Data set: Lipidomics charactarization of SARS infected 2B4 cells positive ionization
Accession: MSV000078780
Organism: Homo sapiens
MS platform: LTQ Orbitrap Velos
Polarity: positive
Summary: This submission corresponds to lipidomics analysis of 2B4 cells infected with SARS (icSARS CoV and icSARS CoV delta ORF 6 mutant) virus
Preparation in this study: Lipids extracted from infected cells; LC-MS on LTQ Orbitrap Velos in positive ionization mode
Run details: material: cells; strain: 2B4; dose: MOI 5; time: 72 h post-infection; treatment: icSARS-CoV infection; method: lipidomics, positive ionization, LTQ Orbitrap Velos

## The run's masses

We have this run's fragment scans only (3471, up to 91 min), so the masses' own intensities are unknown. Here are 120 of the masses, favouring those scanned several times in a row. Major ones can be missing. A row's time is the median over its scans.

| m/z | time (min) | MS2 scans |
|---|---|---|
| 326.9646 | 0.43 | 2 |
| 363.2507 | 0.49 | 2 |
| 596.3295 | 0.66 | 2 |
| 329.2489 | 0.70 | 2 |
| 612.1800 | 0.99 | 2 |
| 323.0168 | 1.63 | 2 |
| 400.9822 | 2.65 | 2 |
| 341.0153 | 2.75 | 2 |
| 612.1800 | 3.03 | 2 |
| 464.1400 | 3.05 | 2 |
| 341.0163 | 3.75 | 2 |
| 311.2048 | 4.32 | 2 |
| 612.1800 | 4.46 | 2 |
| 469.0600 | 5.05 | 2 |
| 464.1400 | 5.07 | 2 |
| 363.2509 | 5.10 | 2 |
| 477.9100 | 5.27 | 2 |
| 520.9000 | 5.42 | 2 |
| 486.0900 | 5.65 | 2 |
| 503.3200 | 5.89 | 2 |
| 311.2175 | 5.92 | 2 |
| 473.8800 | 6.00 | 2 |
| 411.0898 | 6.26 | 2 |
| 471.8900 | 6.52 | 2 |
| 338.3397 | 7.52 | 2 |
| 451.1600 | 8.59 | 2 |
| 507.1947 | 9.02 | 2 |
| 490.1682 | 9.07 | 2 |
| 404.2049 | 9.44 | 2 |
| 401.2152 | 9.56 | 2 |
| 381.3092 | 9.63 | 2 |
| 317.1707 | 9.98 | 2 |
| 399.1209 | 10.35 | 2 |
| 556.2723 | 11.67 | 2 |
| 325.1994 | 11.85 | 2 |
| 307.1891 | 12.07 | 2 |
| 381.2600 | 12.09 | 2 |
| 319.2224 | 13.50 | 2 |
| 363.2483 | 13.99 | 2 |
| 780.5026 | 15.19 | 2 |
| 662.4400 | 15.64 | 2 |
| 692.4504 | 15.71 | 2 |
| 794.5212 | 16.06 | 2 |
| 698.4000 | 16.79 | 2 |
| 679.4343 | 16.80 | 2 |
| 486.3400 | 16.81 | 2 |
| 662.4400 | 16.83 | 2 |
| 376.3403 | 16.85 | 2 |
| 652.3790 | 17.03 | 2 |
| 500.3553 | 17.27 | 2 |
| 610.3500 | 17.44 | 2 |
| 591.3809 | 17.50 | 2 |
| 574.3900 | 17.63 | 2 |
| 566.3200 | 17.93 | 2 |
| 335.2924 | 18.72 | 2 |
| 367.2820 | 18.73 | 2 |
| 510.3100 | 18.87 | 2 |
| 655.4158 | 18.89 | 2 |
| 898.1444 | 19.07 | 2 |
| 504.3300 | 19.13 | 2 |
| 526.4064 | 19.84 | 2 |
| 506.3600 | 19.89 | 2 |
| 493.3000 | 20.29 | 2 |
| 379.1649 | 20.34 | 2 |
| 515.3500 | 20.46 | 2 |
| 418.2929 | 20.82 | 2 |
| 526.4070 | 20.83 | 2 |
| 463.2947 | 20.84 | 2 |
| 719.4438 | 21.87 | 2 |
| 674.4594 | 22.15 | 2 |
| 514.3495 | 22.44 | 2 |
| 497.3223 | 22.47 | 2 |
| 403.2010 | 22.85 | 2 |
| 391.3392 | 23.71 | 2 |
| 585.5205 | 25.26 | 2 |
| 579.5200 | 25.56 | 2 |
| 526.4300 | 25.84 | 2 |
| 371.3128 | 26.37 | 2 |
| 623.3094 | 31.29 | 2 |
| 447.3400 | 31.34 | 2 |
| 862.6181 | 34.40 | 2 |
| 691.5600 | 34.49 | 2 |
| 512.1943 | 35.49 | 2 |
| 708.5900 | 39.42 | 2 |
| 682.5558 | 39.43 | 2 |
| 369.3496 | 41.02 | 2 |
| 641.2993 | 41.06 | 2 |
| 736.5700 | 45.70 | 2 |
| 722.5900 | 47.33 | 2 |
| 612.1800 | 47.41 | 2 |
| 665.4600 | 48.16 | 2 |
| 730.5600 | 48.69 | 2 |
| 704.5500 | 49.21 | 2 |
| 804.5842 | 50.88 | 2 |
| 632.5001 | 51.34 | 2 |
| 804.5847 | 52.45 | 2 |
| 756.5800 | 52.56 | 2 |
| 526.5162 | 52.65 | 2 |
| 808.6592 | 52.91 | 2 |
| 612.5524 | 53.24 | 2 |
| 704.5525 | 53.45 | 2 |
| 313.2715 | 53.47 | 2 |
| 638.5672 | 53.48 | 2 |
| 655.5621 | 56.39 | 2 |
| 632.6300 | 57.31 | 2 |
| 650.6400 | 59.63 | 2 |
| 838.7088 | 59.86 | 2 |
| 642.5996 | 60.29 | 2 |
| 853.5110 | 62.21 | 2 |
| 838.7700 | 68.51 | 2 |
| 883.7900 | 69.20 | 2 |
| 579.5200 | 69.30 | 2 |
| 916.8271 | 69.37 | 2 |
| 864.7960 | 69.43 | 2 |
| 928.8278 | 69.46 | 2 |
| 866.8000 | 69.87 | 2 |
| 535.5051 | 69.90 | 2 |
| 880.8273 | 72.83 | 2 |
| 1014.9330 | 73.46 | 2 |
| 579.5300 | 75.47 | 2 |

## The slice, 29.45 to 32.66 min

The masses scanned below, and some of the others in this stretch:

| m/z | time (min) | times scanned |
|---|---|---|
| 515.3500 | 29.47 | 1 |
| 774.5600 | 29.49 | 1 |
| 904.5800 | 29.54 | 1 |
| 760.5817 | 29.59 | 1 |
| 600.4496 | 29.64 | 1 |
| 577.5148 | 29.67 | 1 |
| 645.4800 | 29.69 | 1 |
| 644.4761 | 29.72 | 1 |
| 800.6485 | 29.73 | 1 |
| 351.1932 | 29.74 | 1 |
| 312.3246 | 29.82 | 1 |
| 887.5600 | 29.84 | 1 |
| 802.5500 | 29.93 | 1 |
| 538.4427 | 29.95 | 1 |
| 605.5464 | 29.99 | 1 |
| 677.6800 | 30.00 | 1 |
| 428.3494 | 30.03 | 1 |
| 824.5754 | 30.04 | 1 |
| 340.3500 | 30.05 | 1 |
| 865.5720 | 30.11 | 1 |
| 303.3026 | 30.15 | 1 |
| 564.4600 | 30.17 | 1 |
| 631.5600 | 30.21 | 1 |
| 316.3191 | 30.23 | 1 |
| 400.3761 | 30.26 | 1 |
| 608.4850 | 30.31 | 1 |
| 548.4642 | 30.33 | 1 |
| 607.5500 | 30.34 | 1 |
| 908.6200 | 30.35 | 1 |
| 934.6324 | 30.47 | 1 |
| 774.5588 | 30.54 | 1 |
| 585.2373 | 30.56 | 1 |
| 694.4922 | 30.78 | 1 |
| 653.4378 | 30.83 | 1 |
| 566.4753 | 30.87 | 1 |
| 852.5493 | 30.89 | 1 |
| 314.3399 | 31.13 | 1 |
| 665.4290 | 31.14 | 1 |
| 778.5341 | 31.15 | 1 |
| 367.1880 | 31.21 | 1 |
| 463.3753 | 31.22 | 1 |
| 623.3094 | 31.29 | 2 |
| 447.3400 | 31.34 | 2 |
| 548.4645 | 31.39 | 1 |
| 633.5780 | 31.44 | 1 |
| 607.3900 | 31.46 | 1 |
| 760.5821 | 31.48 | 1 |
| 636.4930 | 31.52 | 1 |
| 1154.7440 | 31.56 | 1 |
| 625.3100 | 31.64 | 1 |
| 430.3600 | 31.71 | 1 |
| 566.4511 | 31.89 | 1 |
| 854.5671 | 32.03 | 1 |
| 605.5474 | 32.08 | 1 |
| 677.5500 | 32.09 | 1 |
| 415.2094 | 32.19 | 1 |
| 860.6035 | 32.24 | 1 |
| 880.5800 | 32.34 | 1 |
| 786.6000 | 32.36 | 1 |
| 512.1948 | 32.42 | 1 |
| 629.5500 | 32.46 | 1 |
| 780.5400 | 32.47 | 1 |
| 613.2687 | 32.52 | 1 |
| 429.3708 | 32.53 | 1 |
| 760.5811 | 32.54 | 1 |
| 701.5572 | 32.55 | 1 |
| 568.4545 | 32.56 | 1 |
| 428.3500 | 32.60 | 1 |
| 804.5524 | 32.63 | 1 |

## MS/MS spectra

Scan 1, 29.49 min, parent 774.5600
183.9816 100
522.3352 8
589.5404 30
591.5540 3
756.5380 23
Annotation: Tentative composition C42H81NO9P+. This scan alone may not settle the call. Some main peaks are unassigned, so the spectrum may be mixed.

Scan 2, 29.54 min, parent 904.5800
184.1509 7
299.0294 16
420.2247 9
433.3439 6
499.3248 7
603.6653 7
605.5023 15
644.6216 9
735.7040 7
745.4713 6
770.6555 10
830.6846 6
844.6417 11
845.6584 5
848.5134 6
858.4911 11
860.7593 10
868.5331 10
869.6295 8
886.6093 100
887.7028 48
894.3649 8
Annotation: Tentative composition C45H88NNaO13P+. Another ion of the same compound would help confirm this. Some main peaks are unassigned, so the spectrum may be mixed.

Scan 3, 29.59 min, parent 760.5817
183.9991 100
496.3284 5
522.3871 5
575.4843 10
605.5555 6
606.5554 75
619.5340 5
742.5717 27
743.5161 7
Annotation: Ion C42H83NO8P+, likely [M+H]+ of C42H82NO8P; structure open. Likely class: Glycerophospholipids.
Chance of each structure for C42H82NO8P [M+H]+:
  CCCCCCC=CCCCCCCCCCCCC(=O)OC(COC(=O)CCCCCCCCCCCCCCC)COP(=O)(O)OCCNC: 0.16
  PE-NMe(18:1(9Z)/18:0), CCCCCCCCC=CCCCCCCCC(=O)OCC(COP(=O)(O)OCCNC)OC(=O)CCCCCCCCCCCCCCCCC: 0.11
  PE-NMe(14:0/22:1(13Z)), CCCCCCCCC=CCCCCCCCCCCCC(=O)OC(COC(=O)CCCCCCCCCCCCC)COP(=O)(O)OCCNC: 0.04
  PE-NMe(20:1(11Z)/16:0), CCCCCCCCC=CCCCCCCCCCC(=O)OCC(COP(=O)(O)OCCNC)OC(=O)CCCCCCCCCCCCCCC: 0.04
  PE-NMe(22:1(13Z)/14:0), CCCCCCCCC=CCCCCCCCCCCCC(=O)OCC(COP(=O)(O)OCCNC)OC(=O)CCCCCCCCCCCCC: 0.04
  something else: 0.61
Fragment ions:
  742.5717 C42H81NO7P+ (loss of H2O)
  606.5554 C35H77NO4P+
  522.3871 C27H57NO6P+
  183.9991 C3H7NO6P+

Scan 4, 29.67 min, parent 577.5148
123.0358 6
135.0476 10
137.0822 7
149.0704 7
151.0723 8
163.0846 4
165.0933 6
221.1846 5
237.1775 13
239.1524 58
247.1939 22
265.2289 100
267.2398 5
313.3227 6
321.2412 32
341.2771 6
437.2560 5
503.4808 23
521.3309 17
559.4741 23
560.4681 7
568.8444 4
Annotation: Ion formula C37H69O4+; adduct and structure open. This scan alone may not settle the call.

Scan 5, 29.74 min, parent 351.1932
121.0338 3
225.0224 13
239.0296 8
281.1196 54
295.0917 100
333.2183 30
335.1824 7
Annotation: Ion formula C23H27O3+; adduct and structure open. This scan alone may not settle the call. Some main peaks are unassigned, so the spectrum may be mixed.

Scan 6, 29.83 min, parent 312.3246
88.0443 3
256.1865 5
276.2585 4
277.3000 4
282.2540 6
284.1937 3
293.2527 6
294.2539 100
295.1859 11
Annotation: Tentative composition C20H42NO+. This scan alone may not settle the call.

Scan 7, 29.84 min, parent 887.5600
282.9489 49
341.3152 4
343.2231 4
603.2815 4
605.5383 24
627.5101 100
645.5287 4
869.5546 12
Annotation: Ion C45H85NaO13P+, likely [M+Na]+ of C45H85O13P; structure open. This scan alone may not settle the call.

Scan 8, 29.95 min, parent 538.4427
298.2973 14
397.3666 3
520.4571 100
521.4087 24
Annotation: Tentative composition C32H60NO5+. This scan alone may not settle the call. Some main peaks are unassigned, so the spectrum may be mixed.

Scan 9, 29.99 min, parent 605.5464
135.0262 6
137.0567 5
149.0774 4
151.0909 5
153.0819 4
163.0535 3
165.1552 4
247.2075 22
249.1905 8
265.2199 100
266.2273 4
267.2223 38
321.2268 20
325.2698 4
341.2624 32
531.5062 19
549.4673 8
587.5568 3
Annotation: Tentative composition C39H73O4+. This scan alone may not settle the call.

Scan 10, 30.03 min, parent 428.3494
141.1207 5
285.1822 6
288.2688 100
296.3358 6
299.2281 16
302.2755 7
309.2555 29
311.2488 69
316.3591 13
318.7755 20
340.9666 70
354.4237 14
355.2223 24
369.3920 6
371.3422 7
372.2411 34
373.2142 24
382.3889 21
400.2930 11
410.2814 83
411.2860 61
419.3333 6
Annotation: Tentative composition C28H46NO2+. This scan alone may not settle the call. Some main peaks are unassigned, so the spectrum may be mixed.

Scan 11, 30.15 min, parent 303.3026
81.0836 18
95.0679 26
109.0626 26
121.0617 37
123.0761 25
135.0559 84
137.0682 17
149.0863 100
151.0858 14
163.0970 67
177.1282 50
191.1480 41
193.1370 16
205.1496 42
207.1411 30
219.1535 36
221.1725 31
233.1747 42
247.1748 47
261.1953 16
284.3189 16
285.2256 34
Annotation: Tentative composition C22H39+. Another ion of the same compound would help confirm this. Some main peaks are unassigned, so the spectrum may be mixed.

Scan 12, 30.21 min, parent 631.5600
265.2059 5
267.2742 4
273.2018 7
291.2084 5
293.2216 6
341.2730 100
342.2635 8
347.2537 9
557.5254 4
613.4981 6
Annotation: Tentative composition C41H75O4+. This scan alone may not settle the call. Some main peaks are unassigned, so the spectrum may be mixed.

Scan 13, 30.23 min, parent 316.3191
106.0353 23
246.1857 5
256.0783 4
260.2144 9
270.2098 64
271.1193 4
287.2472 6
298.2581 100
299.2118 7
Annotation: Tentative composition C19H42NO2+.

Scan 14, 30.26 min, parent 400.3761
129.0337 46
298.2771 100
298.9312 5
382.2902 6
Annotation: Tentative composition C24H50NO3+. This scan alone may not settle the call.

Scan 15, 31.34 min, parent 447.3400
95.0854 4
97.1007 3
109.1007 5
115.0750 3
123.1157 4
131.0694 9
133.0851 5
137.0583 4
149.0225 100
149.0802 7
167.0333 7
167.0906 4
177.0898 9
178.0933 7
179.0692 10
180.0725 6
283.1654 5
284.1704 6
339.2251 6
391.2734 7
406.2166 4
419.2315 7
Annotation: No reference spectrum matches. No confident formula. Low-mass fragments fit 149.0802 C6H13O4+, 131.0694 C6H11O3+, 109.1007 C8H13+.

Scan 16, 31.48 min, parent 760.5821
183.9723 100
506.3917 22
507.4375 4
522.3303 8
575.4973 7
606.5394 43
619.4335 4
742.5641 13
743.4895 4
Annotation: Tentative composition C42H83NO8P+. This scan alone may not settle the call.

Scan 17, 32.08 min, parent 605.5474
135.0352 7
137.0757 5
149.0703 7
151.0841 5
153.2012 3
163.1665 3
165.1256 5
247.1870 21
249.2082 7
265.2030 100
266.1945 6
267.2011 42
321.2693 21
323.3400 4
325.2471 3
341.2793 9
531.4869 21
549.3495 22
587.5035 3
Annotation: Ion formula C39H73O4+; adduct and structure open. This scan alone may not settle the call.

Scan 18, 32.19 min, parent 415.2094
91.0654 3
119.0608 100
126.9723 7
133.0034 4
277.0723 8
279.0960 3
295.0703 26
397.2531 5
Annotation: Tentative composition C24H31O6+. This scan alone may not settle the call. Some main peaks are unassigned, so the spectrum may be mixed.

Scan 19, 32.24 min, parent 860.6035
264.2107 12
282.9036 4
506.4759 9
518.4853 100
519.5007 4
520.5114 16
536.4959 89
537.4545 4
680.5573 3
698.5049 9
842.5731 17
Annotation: Ion formula C46H86NO13+; adduct and structure open.

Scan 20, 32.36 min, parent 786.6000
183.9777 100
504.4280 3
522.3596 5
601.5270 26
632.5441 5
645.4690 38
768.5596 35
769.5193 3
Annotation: Tentative composition C44H85NO8P+. This scan alone may not settle the call.
Fragment ions:
  768.5596 C44H81O8P+•
  601.5270 C36H74O4P+

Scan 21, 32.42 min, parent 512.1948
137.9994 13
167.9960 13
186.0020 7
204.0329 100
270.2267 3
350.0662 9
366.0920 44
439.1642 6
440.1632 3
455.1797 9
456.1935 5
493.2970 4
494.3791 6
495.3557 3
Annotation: Ion formula C20H34NO14+; adduct and structure open. This scan alone may not settle the call. Some main peaks are unassigned, so the spectrum may be mixed.

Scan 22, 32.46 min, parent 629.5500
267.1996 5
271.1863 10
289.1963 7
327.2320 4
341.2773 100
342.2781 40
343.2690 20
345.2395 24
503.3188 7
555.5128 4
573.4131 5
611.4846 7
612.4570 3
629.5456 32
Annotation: Tentative composition C41H73O4+. This scan alone may not settle the call. Some main peaks are unassigned, so the spectrum may be mixed.

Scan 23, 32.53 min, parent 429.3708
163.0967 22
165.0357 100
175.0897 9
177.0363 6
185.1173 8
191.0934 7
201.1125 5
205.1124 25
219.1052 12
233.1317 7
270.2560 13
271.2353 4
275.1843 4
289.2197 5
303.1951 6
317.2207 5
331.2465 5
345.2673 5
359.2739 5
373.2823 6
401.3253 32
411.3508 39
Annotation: Tentative composition C29H49O2+. This scan alone may not settle the call. Some main peaks are unassigned, so the spectrum may be mixed.

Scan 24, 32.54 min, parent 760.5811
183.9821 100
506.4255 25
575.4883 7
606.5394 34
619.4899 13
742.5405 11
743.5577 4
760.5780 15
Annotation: Ion formula C42H83NO8P+; adduct and structure open. This scan alone may not settle the call. Some main peaks are unassigned, so the spectrum may be mixed.

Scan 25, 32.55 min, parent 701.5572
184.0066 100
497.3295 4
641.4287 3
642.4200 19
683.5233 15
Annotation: Likely the lipid SM 34:2;O2 (C39H77N2O6P, [M+H]+). This scan alone may not settle the call.
Fragment ions:
  683.5233 C39H74NO6P+•

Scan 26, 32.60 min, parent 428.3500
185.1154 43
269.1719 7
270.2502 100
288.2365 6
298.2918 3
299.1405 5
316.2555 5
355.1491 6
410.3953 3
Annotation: Tentative composition C28H46NO2+. This scan alone may not settle the call. Some main peaks are unassigned, so the spectrum may be mixed.

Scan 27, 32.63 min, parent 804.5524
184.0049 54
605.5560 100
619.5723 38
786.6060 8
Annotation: Tentative composition C46H79NO8P+. This scan alone may not settle the call.

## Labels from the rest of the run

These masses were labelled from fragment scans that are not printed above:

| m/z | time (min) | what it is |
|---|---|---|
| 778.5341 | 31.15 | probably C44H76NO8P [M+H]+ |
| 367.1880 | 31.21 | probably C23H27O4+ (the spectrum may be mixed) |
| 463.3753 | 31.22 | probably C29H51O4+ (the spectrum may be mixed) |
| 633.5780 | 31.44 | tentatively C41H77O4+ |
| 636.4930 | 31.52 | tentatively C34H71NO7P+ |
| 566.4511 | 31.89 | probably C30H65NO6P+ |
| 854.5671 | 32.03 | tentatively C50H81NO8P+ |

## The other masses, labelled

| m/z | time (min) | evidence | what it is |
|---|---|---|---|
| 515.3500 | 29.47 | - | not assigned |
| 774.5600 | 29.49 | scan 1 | tentatively C42H81NO9P+ (the spectrum may be mixed) |
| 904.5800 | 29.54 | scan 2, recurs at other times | tentatively C45H88NNaO13P+ (the spectrum may be mixed) (perhaps background, or a peak's tail) |
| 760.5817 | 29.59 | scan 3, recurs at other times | probably C42H82NO8P [M+H]+ (perhaps background, or a peak's tail) |
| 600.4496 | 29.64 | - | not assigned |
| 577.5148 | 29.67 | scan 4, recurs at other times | probably C37H69O4+ (perhaps background, or a peak's tail) |
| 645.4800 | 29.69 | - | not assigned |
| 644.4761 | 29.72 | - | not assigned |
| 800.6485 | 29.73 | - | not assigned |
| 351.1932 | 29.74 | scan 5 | probably C23H27O3+ (the spectrum may be mixed) |
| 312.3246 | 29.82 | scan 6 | tentatively C20H42NO+ |
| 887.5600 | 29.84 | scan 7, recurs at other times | probably C45H85O13P [M+Na]+ (perhaps background, or a peak's tail) |
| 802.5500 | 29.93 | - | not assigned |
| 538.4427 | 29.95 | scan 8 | tentatively C32H60NO5+ (the spectrum may be mixed) |
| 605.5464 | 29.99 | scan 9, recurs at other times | tentatively C39H73O4+ (perhaps background, or a peak's tail) |
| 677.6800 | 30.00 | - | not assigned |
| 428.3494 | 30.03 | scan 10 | tentatively C28H46NO2+ (the spectrum may be mixed) |
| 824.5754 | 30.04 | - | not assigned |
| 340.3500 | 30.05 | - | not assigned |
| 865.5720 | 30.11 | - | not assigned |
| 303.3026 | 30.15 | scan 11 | tentatively C22H39+ (the spectrum may be mixed) |
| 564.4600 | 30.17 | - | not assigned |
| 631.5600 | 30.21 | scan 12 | tentatively C41H75O4+ (the spectrum may be mixed) |
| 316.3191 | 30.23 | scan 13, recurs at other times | tentatively C19H42NO2+ (perhaps background, or a peak's tail) |
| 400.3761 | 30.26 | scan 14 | tentatively C24H50NO3+ |
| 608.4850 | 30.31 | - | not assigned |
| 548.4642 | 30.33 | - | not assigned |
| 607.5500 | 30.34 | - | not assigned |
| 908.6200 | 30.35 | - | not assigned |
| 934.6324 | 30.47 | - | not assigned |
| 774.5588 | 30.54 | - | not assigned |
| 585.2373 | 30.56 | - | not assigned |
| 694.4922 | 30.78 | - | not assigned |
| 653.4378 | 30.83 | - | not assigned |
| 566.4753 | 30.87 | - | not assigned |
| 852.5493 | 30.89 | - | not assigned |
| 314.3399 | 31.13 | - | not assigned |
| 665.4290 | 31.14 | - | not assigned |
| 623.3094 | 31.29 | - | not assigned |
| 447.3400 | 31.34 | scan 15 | not assigned |
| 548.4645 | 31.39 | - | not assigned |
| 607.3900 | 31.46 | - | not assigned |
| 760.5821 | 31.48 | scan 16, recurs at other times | tentatively C42H83NO8P+ (perhaps background, or a peak's tail) |
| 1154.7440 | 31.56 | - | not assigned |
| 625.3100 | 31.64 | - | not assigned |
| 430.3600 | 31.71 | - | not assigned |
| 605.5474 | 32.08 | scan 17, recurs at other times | probably C39H73O4+ (perhaps background, or a peak's tail) |
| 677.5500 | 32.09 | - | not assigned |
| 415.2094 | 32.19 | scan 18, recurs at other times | tentatively C24H31O6+ (the spectrum may be mixed) (perhaps background, or a peak's tail) |
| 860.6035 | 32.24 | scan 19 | probably C46H86NO13+ |
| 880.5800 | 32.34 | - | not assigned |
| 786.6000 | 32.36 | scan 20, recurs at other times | tentatively C44H85NO8P+ (perhaps background, or a peak's tail) |
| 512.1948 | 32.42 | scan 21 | probably C20H34NO14+ (the spectrum may be mixed) |
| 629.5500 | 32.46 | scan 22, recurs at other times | tentatively C41H73O4+ (the spectrum may be mixed) (perhaps background, or a peak's tail) |
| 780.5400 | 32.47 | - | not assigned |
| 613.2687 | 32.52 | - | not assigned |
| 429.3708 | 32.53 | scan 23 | tentatively C29H49O2+ (the spectrum may be mixed) |
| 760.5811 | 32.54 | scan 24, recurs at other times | probably C42H83NO8P+ (the spectrum may be mixed) (perhaps background, or a peak's tail) |
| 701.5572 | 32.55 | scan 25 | likely SM 34:2;O2, C39H77N2O6P [M+H]+ |
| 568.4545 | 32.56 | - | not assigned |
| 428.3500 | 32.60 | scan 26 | tentatively C28H46NO2+ (the spectrum may be mixed) |
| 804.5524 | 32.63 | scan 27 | tentatively C46H79NO8P+ |